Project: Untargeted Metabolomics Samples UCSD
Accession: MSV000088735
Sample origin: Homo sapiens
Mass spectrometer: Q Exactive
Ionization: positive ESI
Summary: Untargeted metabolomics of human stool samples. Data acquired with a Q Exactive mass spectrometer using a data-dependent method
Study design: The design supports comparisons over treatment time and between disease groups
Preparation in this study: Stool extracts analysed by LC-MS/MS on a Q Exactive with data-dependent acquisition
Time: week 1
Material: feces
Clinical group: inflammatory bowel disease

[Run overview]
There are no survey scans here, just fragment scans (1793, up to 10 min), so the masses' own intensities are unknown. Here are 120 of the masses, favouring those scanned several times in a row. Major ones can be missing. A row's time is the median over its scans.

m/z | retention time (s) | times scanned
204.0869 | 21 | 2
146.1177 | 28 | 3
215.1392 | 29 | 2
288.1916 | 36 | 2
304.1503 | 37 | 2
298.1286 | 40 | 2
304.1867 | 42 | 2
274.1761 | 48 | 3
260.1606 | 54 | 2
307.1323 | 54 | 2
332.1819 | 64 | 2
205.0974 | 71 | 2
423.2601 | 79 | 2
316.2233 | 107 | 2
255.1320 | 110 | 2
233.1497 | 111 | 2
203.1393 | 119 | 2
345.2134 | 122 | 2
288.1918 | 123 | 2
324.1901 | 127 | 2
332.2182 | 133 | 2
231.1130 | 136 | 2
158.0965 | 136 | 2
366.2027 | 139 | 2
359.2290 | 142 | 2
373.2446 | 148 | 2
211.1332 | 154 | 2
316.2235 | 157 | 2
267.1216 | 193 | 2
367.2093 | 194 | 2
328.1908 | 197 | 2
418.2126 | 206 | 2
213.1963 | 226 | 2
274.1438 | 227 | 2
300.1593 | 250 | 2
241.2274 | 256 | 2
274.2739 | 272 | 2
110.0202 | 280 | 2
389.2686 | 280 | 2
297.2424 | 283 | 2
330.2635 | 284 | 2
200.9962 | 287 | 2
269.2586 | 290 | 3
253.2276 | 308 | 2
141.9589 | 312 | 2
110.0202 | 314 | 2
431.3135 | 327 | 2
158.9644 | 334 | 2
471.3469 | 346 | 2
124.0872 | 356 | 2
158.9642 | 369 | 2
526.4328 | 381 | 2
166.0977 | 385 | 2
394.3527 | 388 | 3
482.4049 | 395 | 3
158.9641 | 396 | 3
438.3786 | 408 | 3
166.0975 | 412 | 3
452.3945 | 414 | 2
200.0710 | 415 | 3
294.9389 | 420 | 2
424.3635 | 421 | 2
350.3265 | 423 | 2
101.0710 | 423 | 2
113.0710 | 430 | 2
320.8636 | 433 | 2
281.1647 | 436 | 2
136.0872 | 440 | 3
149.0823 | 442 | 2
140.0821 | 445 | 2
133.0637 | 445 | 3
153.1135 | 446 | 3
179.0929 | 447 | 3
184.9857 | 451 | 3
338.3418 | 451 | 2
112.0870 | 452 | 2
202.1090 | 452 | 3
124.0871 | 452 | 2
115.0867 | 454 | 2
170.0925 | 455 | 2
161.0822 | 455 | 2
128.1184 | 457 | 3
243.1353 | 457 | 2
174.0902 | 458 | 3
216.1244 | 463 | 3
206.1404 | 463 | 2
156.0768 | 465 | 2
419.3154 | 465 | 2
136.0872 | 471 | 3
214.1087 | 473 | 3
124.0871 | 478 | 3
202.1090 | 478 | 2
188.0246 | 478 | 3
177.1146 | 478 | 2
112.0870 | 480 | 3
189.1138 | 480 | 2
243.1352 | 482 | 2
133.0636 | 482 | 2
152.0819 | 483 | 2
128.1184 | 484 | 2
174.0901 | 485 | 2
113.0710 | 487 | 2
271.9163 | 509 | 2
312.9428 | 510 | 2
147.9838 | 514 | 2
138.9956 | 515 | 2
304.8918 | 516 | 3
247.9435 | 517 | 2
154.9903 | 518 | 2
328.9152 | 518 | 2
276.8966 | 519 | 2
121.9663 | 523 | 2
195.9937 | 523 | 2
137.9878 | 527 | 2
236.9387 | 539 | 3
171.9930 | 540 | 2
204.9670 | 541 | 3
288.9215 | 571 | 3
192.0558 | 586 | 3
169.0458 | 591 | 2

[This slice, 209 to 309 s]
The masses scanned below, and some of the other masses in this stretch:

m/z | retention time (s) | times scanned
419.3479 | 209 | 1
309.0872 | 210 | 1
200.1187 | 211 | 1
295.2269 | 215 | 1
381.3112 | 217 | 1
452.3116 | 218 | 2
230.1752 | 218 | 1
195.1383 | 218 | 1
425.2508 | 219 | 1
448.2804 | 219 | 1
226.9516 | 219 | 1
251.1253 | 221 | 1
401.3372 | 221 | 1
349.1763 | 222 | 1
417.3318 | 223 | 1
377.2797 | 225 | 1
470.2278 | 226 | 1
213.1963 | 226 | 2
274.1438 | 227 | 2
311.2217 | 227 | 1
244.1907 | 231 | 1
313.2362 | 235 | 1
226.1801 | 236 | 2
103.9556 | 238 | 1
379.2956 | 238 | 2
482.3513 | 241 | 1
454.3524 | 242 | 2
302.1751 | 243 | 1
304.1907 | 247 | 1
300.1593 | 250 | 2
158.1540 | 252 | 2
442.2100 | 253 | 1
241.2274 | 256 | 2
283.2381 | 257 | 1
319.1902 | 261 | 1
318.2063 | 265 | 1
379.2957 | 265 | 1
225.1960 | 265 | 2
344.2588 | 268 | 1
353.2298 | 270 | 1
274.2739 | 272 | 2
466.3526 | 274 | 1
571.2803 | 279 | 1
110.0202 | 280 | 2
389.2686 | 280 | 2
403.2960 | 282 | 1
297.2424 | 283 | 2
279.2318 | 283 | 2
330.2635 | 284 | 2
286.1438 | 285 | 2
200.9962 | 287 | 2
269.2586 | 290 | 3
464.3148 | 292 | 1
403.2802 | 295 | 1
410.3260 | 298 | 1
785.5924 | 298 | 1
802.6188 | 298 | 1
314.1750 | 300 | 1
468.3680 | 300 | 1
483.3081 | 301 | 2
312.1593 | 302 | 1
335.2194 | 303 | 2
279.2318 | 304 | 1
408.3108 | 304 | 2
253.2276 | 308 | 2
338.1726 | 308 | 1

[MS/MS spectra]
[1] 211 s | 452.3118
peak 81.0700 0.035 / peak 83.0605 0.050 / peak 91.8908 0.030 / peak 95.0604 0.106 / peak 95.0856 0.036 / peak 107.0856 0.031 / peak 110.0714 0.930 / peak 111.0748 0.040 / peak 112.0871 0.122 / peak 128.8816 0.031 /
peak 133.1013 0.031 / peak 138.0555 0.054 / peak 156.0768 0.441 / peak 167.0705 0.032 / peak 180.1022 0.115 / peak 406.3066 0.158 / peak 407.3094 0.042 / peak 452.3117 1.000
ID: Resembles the [M+H]+ spectrum of FA 18:2 amide of histidine (m/z 418.3064); the precursor differs by +H2O2. (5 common, 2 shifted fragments) So [M+H]+ of C24H41N3O5. The scaffold is a hypothesis.
Annotated peaks: 452.3117 = precursor; 406.3066 = C23H40N3O3+ (loss of CH2O2); 156.0768 = C6H10N3O2+; 112.0871 = C5H10N3+; 110.0714 = C5H8N3+; 95.0856 = C7H11+; 95.0604 = C5H7N2+; 83.0605 = C4H7N2+; 81.0700 = C6H9+

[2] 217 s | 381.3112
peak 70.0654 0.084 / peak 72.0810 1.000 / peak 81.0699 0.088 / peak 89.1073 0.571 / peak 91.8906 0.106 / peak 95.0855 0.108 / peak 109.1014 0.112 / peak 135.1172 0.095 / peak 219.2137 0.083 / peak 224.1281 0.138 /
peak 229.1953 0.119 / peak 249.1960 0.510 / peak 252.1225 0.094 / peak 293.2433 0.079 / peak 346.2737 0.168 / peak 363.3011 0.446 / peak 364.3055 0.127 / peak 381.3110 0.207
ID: Ion C22H41N2O3+, likely [M+H]+ of C22H40N2O3; structure open.
Annotated peaks: 381.3110 = precursor; 363.3011 = C22H39N2O2+ (loss of H2O); 346.2737 = C22H36NO2+ (loss of H2O + NH3); 249.1960 = C15H25N2O+; 224.1281 = C12H18NO3+; 135.1172 = C10H15+; 109.1014 = C8H13+; 95.0855 = C7H11+; 89.1073 = C4H13N2+; 81.0699 = C6H9+; 72.0810 = C4H10N+; 70.0654 = C4H8N+

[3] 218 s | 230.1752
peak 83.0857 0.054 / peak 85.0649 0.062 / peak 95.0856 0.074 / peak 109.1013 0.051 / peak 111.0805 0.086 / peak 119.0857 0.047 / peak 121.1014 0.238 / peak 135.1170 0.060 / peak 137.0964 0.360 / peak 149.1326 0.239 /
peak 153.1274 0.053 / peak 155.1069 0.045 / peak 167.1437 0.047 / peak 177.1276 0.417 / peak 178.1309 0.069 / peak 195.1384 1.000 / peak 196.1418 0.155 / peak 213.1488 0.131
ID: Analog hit: 2-((1S)-1-Hydroxypentyl)-4-methoxy-2,3-dihydropyran-6-one | CCCCC(O)C1CC(OC)=CC(=O)O1 | [M+NH4]+ | delta -1.9793 | +CH2 -O. 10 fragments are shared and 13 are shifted. So [M+NH4]+ of C12H20O3. The formula is firmer than the structure.
Annotated peaks: 213.1488 = C12H21O3+ (loss of NH3); 195.1384 = C12H19O2+ (loss of H2O + NH3); 177.1276 = C12H17O+ (loss of 2 H2O + NH3); 167.1437 = C11H19O+ (loss of CH5NO2); 155.1069 = C9H15O2+ (loss of C3H9NO); 153.1274 = C10H17O+ (loss of C2H7NO2); 149.1326 = C11H17+; 137.0964 = C9H13O+; 135.1170 = C10H15+; 121.1014 = C9H13+; 119.0857 = C9H11+; 111.0805 = C7H11O+; 109.1013 = C8H13+; 95.0856 = C7H11+; 85.0649 = C5H9O+; 83.0857 = C6H11+

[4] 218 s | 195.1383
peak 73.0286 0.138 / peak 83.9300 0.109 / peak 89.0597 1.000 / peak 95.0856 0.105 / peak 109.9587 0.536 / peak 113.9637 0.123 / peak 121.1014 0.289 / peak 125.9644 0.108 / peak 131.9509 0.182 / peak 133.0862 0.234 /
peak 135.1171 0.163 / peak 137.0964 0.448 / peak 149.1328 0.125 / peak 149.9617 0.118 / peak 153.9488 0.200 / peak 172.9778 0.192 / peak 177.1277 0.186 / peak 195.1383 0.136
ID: Elutes with scan 3, and together they fit one molecule, C12H20O3, as [M+NH4]+ there and [M+H-H2O]+ here. That would make the ion C12H19O2+.
Annotated peaks: 195.1383 = precursor; 177.1277 = C12H17O+ (loss of H2O); 149.1328 = C11H17+ (loss of CH2O2); 137.0964 = C9H13O+ (loss of C3H6O); 135.1171 = C10H15+ (loss of C2H4O2); 121.1014 = C9H13+ (loss of C3H6O2); 95.0856 = C7H11+; 73.0286 = C3H5O2+

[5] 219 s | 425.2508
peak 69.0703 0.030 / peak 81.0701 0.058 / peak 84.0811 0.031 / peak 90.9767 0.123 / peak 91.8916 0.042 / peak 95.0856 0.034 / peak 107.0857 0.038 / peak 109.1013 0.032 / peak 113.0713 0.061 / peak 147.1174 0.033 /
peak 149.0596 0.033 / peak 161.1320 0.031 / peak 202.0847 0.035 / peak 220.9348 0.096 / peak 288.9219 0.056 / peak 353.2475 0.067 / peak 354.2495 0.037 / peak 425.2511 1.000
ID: Fragments with one fitting formula: 147.1174 C11H15+, 113.0713 C5H9N2O+, 109.1013 C8H13+, 107.0857 C8H11+, 95.0856 C7H11+, 84.0811 C5H10N+, 81.0701 C6H9+, 69.0703 C5H9+. Often a marker: 84.0811 (lysine or pipecolate immonium); isomers are possible. Formula: undetermined. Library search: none.

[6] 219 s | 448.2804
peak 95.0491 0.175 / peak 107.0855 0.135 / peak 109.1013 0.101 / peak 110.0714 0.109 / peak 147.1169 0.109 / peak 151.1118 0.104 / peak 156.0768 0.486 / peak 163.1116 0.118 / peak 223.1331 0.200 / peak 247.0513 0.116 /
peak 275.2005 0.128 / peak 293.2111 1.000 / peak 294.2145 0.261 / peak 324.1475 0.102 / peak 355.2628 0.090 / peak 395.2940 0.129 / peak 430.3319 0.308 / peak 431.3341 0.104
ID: Best ion formula, uncertain: C24H38N3O5+. A better scan would help confirm this.
Annotated peaks: 293.2111 = C18H29O3+; 275.2005 = C18H27O2+; 223.1331 = C13H19O3+; 163.1116 = C11H15O+; 156.0768 = C6H10N3O2+; 151.1118 = C10H15O+; 147.1169 = C11H15+; 110.0714 = C5H8N3+; 109.1013 = C8H13+; 107.0855 = C8H11+; 95.0491 = C6H7O+

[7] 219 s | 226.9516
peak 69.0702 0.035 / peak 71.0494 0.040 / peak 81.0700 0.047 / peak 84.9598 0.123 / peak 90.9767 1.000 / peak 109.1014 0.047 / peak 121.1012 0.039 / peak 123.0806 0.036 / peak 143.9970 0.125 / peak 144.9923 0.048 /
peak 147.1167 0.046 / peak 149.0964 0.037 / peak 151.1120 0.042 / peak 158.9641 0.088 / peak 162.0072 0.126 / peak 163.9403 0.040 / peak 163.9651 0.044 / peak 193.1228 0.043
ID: Likely salt cluster ion.

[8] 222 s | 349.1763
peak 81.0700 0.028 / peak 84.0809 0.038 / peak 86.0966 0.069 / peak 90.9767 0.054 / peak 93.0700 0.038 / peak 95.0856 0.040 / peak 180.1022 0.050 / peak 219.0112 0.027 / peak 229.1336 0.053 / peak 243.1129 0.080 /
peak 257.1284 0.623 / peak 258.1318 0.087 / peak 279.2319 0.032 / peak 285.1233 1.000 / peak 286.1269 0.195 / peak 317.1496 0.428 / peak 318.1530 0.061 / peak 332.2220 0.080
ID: Ion C18H25N2O5+, likely [M+H]+ of C18H24N2O5; structure open.
Annotated peaks: 317.1496 = C17H21N2O4+ (loss of CH4O); 285.1233 = C16H17N2O3+; 257.1284 = C15H17N2O2+ (loss of C3H8O3); 243.1129 = C14H15N2O2+; 229.1336 = C14H17N2O+; 180.1022 = C10H14NO2+; 86.0966 = C5H12N+

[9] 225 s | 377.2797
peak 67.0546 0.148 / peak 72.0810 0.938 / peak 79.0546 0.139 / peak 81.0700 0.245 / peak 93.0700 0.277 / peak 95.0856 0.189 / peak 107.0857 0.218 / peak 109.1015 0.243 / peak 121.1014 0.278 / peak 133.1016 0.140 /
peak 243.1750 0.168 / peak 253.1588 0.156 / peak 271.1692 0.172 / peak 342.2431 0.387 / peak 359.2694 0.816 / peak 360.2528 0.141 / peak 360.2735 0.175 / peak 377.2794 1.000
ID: Ion C22H37N2O3+, likely [M+H]+ of C22H36N2O3; structure open.
Annotated peaks: 377.2794 = precursor; 360.2528 = C22H34NO3+ (loss of NH3); 359.2694 = C22H35N2O2+ (loss of H2O); 342.2431 = C22H32NO2+ (loss of H2O + NH3); 243.1750 = C17H23O+; 133.1016 = C10H13+; 121.1014 = C9H13+; 109.1015 = C8H13+; 107.0857 = C8H11+; 95.0856 = C7H11+; 93.0700 = C7H9+; 81.0700 = C6H9+; 79.0546 = C6H7+; 72.0810 = C4H10N+; 67.0546 = C5H7+

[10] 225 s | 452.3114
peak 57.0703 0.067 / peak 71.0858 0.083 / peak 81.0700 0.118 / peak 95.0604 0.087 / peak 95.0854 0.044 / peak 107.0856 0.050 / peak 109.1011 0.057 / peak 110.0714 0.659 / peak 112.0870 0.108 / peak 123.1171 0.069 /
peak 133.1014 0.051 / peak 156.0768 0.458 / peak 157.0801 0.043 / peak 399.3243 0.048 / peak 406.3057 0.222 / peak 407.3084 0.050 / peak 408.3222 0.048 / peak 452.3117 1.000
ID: Ion C24H42N3O5+, likely [M+H]+ of C24H41N3O5; structure open. Likely class: Carboxylic acids and derivatives.
Annotated peaks: 452.3117 = precursor; 408.3222 = C23H42N3O3+ (loss of CO2); 406.3057 = C23H40N3O3+ (loss of CH2O2); 156.0768 = C6H10N3O2+; 133.1014 = C10H13+; 123.1171 = C9H15+; 112.0870 = C5H10N3+; 110.0714 = C5H8N3+; 109.1011 = C8H13+; 107.0856 = C8H11+; 95.0854 = C7H11+; 95.0604 = C5H7N2+; 81.0700 = C6H9+; 71.0858 = C5H11+; 57.0703 = C4H9+
Possible structures for C24H41N3O5 [M+H]+ (probability): O=C(O)CCCCCCCCCCCCCCCCC(=O)NC(Cc1cnc[nH]1)C(=O)O (in silico): 0.09; O=C(CCCCCCCC1OC1CCCCCCCCO)NC(Cc1cnc[nH]1)C(=O)O (in silico): 0.07; none of these: 0.84

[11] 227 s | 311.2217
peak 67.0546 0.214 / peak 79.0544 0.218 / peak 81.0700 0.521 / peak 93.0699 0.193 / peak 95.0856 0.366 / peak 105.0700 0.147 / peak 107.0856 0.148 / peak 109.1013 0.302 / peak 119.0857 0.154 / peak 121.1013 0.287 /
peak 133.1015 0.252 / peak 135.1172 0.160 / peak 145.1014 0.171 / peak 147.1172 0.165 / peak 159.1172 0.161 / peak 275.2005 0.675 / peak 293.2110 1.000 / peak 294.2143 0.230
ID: Ion formula C18H31O4+; adduct and structure open. Likely class: Fatty Acyls.
Annotated peaks: 293.2110 = C18H29O3+ (loss of H2O); 275.2005 = C18H27O2+ (loss of 2 H2O); 159.1172 = C12H15+; 147.1172 = C11H15+; 145.1014 = C11H13+; 135.1172 = C10H15+; 133.1015 = C10H13+; 121.1013 = C9H13+; 119.0857 = C9H11+; 109.1013 = C8H13+; 107.0856 = C8H11+; 105.0700 = C8H9+; 95.0856 = C7H11+; 93.0699 = C7H9+; 81.0700 = C6H9+; 79.0544 = C6H7+; 67.0546 = C5H7+

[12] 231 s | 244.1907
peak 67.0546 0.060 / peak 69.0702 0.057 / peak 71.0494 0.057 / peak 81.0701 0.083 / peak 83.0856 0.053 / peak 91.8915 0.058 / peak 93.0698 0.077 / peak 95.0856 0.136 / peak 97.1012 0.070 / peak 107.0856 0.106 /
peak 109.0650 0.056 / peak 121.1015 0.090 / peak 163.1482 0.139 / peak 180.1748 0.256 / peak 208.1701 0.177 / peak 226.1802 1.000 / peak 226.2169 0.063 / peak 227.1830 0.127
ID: Ion C13H26NO3+, likely [M+H]+ of C13H25NO3; structure open. Likely class: Fatty Acyls.
Annotated peaks: 226.1802 = C13H24NO2+ (loss of H2O); 208.1701 = C13H22NO+ (loss of 2 H2O); 180.1748 = C12H22N+ (loss of CH2O2 + H2O); 163.1482 = C12H19+; 121.1015 = C9H13+; 109.0650 = C7H9O+; 107.0856 = C8H11+; 97.1012 = C7H13+; 95.0856 = C7H11+; 93.0698 = C7H9+; 83.0856 = C6H11+; 81.0701 = C6H9+; 71.0494 = C4H7O+; 69.0702 = C5H9+; 67.0546 = C5H7+
Possible structures for C13H25NO3 [M+H]+ (probability): 13-amino-13-oxotridecanoic acid, NC(=O)CCCCCCCCCCCC(=O)O (in silico): 0.21; none of these: 0.79

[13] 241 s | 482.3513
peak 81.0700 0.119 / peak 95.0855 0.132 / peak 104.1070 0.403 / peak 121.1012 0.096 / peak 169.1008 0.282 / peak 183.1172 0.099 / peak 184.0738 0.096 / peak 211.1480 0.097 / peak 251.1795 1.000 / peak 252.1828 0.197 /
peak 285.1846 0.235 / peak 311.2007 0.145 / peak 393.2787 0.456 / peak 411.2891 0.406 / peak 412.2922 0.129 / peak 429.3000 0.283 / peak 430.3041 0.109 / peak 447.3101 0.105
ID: Fragments with one fitting formula: 169.1008 C13H13+, 121.1012 C9H13+, 104.1070 C5H14NO+, 95.0855 C7H11+, 81.0700 C6H9+. Often a marker: 104.1070 (choline); isomers are possible. Formula: undetermined. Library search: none.

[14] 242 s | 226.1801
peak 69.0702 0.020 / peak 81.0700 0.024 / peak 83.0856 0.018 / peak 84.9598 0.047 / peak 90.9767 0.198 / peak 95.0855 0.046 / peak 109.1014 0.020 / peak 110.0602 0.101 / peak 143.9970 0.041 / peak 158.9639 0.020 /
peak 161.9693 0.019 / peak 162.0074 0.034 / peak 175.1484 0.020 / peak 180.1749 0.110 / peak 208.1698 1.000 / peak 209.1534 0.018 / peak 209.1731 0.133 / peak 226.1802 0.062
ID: Comes out with scan 12, and the two masses fit one molecule, C13H25NO3, as [M+H]+ there and [M+H-H2O]+ here. That would make the ion C13H24NO2+.
Annotated peaks: 226.1802 = precursor; 208.1698 = C13H22NO+ (loss of H2O); 180.1749 = C12H22N+ (loss of CH2O2); 110.0602 = C6H8NO+; 95.0855 = C7H11+

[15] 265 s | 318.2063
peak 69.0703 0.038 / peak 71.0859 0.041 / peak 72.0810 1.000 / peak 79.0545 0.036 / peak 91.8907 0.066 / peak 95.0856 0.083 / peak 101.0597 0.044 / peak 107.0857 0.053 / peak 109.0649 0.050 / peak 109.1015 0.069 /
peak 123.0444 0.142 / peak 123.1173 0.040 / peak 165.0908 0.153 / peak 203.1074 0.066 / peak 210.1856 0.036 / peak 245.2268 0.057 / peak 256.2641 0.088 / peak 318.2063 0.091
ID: Best ion formula, uncertain: C19H28NO3+.
Annotated peaks: 318.2063 = precursor; 203.1074 = C13H15O2+; 165.0908 = C10H13O2+; 123.0444 = C7H7O2+; 109.1015 = C8H13+; 109.0649 = C7H9O+; 107.0857 = C8H11+; 101.0597 = C5H9O2+; 95.0856 = C7H11+; 72.0810 = C4H10N+; 71.0859 = C5H11+

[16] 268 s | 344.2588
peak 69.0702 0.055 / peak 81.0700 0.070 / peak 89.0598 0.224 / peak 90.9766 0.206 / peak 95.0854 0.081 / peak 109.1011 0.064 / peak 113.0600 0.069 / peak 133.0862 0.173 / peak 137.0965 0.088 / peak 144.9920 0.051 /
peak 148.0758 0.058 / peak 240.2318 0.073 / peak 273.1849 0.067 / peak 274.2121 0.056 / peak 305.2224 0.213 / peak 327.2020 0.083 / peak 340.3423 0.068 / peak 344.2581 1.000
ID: Best ion formula, uncertain: C22H34NO2+.
Annotated peaks: 344.2581 = precursor; 273.1849 = C18H25O2+ (loss of C4H9N); 240.2318 = C15H30NO+; 148.0758 = C9H10NO+; 137.0965 = C9H13O+; 113.0600 = C6H9O2+; 109.1011 = C8H13+; 95.0854 = C7H11+; 81.0700 = C6H9+; 69.0702 = C5H9+

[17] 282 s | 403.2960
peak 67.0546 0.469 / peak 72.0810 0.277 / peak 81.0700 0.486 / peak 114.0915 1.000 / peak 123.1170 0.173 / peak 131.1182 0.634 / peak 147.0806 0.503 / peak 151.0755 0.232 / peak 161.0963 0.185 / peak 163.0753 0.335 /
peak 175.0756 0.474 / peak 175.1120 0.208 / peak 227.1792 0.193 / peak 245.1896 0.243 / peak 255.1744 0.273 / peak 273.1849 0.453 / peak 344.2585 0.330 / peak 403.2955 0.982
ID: Best ion formula, uncertain: C24H39N2O3+.
Annotated peaks: 403.2955 = precursor; 344.2585 = C22H34NO2+ (loss of C2H5NO); 273.1849 = C18H25O2+; 255.1744 = C18H23O+; 245.1896 = C17H25O+; 227.1792 = C17H23+; 175.1120 = C12H15O+; 175.0756 = C11H11O2+; 163.0753 = C10H11O2+; 161.0963 = C11H13O+; 151.0755 = C9H11O2+; 147.0806 = C10H11O+; 131.1182 = C6H15N2O+; 123.1170 = C9H15+; 114.0915 = C6H12NO+; 81.0700 = C6H9+; 72.0810 = C4H10N+; 67.0546 = C5H7+

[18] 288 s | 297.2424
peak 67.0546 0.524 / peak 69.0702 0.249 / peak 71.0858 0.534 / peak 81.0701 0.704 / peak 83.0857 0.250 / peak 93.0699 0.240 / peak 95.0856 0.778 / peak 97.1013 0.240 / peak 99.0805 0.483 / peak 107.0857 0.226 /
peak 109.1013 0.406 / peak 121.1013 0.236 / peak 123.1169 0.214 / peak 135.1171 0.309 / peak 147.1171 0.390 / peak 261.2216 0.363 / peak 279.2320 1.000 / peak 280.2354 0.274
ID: Ion formula C18H33O3+; adduct and structure open.
Annotated peaks: 279.2320 = C18H31O2+ (loss of H2O); 261.2216 = C18H29O+ (loss of 2 H2O); 147.1171 = C11H15+; 135.1171 = C10H15+; 123.1169 = C9H15+; 121.1013 = C9H13+; 109.1013 = C8H13+; 107.0857 = C8H11+; 99.0805 = C6H11O+; 97.1013 = C7H13+; 95.0856 = C7H11+; 93.0699 = C7H9+; 83.0857 = C6H11+; 81.0701 = C6H9+; 71.0858 = C5H11+; 69.0702 = C5H9+; 67.0546 = C5H7+

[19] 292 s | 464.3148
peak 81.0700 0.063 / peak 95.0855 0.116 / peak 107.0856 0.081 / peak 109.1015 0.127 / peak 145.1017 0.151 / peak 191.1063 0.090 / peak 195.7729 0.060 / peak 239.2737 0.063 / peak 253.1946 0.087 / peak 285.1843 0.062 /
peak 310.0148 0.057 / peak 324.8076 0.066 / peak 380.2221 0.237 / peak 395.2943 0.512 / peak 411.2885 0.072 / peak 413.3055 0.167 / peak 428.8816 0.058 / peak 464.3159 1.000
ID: Fragments with one fitting formula: 145.1017 C11H13+, 109.1015 C8H13+, 107.0856 C8H11+, 95.0855 C7H11+, 81.0700 C6H9+. Tentative formulas, best first: C30H42NO3+, score 0.26. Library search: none.

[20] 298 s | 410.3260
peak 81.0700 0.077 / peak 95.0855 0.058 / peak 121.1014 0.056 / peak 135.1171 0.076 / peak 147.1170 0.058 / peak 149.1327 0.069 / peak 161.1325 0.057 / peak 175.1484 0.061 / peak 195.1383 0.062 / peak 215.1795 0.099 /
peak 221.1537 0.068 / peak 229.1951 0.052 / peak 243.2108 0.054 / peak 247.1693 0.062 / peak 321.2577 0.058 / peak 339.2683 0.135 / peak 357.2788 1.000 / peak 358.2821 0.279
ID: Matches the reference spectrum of Deoxycholic acid. Formula C24H40O4, ion [M+NH4]+, structure CC(CCC(=O)O)C1CCC2C3CCC4CC(O)CCC4(C)C3CC(O)C12C. Alternative with the same formula: ChenoDeoxyCholic acid (CC(CCC(=O)O)C1CCC2C3C(O)CC4CC(O)CCC4(C)C3CCC12C). (Lipids and lipid-like molecules / Steroids and steroid derivatives).
Annotated peaks: 357.2788 = C24H37O2+ (loss of 2 H2O + NH3); 339.2683 = C24H35O+; 321.2577 = C24H33+; 221.1537 = C14H21O2+; 215.1795 = C16H23+; 195.1383 = C12H19O2+; 175.1484 = C13H19+; 161.1325 = C12H17+; 149.1327 = C11H17+; 147.1170 = C11H15+; 135.1171 = C10H15+; 121.1014 = C9H13+; 95.0855 = C7H11+; 81.0700 = C6H9+

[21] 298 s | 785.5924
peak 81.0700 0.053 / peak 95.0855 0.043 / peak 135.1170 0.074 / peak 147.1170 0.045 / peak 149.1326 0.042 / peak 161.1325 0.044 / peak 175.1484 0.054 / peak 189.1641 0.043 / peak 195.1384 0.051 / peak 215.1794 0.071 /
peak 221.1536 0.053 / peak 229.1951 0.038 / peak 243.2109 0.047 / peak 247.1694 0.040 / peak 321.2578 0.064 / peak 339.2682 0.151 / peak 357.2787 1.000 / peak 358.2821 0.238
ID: Elutes with scan 20, and together they fit one molecule, C24H40O4, as [M+NH4]+ there and [2M+H]+ here. That would make the ion C48H81O8+.
Annotated peaks: 357.2787 = C24H37O2+; 339.2682 = C24H35O+; 321.2578 = C24H33+; 247.1694 = C16H23O2+; 243.2109 = C18H27+; 221.1536 = C14H21O2+; 215.1794 = C16H23+; 195.1384 = C12H19O2+; 189.1641 = C14H21+; 175.1484 = C13H19+; 161.1325 = C12H17+; 149.1326 = C11H17+; 147.1170 = C11H15+; 135.1170 = C10H15+; 95.0855 = C7H11+; 81.0700 = C6H9+

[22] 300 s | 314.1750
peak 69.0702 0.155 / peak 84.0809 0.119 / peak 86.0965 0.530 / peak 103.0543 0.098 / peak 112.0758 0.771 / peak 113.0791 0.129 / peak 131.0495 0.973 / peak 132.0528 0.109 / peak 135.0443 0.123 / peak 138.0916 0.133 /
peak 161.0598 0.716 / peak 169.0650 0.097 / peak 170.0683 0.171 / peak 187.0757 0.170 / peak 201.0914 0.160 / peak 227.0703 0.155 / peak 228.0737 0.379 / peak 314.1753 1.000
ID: Ion formula C19H24NO3+; adduct and structure open. Likely class: Benzodioxoles.
Annotated peaks: 314.1753 = precursor; 227.0703 = C14H11O3+ (loss of C5H13N); 201.0914 = C13H13O2+; 187.0757 = C12H11O2+; 169.0650 = C12H9O+; 161.0598 = C10H9O2+; 138.0916 = C8H12NO+; 135.0443 = C8H7O2+; 131.0495 = C9H7O+; 112.0758 = C6H10NO+; 103.0543 = C8H7+; 86.0965 = C5H12N+; 84.0809 = C5H10N+; 69.0702 = C5H9+

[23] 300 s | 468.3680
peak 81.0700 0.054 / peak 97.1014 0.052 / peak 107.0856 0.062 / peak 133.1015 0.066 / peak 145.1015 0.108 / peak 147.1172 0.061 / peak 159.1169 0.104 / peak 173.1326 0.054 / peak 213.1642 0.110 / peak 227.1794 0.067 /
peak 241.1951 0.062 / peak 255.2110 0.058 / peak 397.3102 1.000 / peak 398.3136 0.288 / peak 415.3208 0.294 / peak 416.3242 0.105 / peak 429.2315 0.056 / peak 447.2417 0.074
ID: Putatively trihydroxycholestanoic acid (C27H46O5, [M+NH4]+): CC12CCC(O)CC1CC(O)C1C2CC(O)C2(C)C(C(C)CCCC(C)C(=O)O)CCC12 A positional isomer or stereoisomer could give the same spectrum. Belongs to Lipids and lipid-like molecules / Steroids and steroid derivatives.
Annotated peaks: 415.3208 = C27H43O3+ (loss of 2 H2O + NH3); 397.3102 = C27H41O2+; 255.2110 = C19H27+; 241.1951 = C18H25+; 227.1794 = C17H23+; 213.1642 = C16H21+; 173.1326 = C13H17+; 159.1169 = C12H15+; 147.1172 = C11H15+; 145.1015 = C11H13+; 133.1015 = C10H13+; 107.0856 = C8H11+; 97.1014 = C7H13+; 81.0700 = C6H9+

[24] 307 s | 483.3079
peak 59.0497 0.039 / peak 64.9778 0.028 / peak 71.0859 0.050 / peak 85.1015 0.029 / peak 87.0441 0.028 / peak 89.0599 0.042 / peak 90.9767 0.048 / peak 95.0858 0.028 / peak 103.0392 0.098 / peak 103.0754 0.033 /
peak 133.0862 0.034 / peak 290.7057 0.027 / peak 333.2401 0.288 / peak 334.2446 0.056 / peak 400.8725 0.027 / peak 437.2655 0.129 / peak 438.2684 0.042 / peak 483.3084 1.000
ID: Best ion formula, uncertain: C28H44NaO5+. A better scan would help confirm this.
Annotated peaks: 483.3084 = precursor; 437.2655 = C26H38NaO4+ (loss of C2H6O); 333.2401 = C19H34NaO3+; 103.0754 = C5H11O2+; 103.0392 = C4H7O3+; 95.0858 = C7H11+; 87.0441 = C4H7O2+; 85.1015 = C6H13+; 71.0859 = C5H11+; 59.0497 = C3H7O+

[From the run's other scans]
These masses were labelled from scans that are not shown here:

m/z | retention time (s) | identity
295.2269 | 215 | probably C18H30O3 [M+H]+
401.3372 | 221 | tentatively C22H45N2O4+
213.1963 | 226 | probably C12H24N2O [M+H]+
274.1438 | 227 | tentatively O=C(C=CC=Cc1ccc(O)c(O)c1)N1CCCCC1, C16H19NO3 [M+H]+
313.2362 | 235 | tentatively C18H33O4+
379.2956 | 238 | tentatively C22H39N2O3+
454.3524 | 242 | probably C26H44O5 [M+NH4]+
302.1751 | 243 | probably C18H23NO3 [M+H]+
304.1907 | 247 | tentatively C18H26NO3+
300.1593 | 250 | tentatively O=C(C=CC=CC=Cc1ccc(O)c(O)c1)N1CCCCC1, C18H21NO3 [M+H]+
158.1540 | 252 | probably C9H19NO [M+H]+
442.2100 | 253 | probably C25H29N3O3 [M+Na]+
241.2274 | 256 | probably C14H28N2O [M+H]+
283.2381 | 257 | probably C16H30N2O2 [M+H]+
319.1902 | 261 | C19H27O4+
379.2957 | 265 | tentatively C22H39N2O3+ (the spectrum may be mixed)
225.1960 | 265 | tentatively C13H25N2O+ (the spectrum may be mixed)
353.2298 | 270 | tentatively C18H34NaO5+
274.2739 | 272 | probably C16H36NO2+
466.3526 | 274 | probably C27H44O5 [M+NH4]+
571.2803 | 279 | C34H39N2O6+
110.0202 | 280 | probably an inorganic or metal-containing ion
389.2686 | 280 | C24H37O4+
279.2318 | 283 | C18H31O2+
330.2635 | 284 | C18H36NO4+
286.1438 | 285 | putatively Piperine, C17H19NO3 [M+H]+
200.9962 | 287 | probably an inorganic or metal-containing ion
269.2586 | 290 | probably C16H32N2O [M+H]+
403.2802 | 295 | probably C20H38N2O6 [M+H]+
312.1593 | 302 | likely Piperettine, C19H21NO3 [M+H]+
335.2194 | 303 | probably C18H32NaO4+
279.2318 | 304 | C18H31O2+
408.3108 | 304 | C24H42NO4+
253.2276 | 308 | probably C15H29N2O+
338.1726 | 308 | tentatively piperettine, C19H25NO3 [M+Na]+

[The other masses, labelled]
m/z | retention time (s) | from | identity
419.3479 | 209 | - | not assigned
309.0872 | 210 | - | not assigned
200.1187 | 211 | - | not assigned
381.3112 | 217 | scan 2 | probably C22H40N2O3 [M+H]+
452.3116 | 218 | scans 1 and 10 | probably C24H41N3O5 [M+H]+
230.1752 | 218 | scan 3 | probably C12H20O3 [M+NH4]+
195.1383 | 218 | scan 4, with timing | probably [M+H-H2O]+ of the molecule that gives 230.1752 (C12H20O3)
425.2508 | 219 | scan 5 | not assigned
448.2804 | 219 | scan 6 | tentatively C24H38N3O5+
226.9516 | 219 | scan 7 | probably a salt cluster ion
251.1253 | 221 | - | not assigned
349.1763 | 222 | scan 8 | probably C18H24N2O5 [M+H]+
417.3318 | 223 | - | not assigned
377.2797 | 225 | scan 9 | probably C22H36N2O3 [M+H]+
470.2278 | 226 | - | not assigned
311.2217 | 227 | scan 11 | C18H31O4+
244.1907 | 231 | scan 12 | probably C13H25NO3 [M+H]+
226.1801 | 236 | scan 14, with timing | probably [M+H-H2O]+ of the molecule that gives 244.1907 (C13H25NO3)
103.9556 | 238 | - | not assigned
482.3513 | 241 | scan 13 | not assigned
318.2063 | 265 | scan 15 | tentatively C19H28NO3+
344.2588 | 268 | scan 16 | tentatively C22H34NO2+
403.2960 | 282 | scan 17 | tentatively C24H39N2O3+
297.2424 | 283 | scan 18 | C18H33O3+
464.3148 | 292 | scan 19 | not assigned
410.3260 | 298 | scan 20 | putatively Deoxycholic acid or an isomer, C24H40O4 [M+NH4]+
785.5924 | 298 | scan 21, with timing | probably [2M+H]+ of the molecule that gives 410.3260 (putatively Deoxycholic acid or an isomer)
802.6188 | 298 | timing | probably [2M+NH4]+ of the molecule that gives 410.3260 (putatively Deoxycholic acid or an isomer)
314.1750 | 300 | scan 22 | C19H24NO3+
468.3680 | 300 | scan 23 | putatively trihydroxycholestanoic acid, C27H46O5 [M+NH4]+
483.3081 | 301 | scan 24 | tentatively C28H44NaO5+

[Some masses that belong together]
- At 218 s, 2 masses probably come from one molecule, C12H20O3: 230.1752 [M+NH4]+ and 195.1383 [M+H-H2O]+.
- At 231 s, 2 masses probably come from one molecule, C13H25NO3: 244.1907 [M+H]+ and 226.1801 [M+H-H2O]+.
- At 298 s, 3 masses probably come from one molecule, putatively Deoxycholic acid or an isomer (C24H40O4): 410.3260 [M+NH4]+, 785.5924 [2M+H]+ and 802.6188 [2M+NH4]+.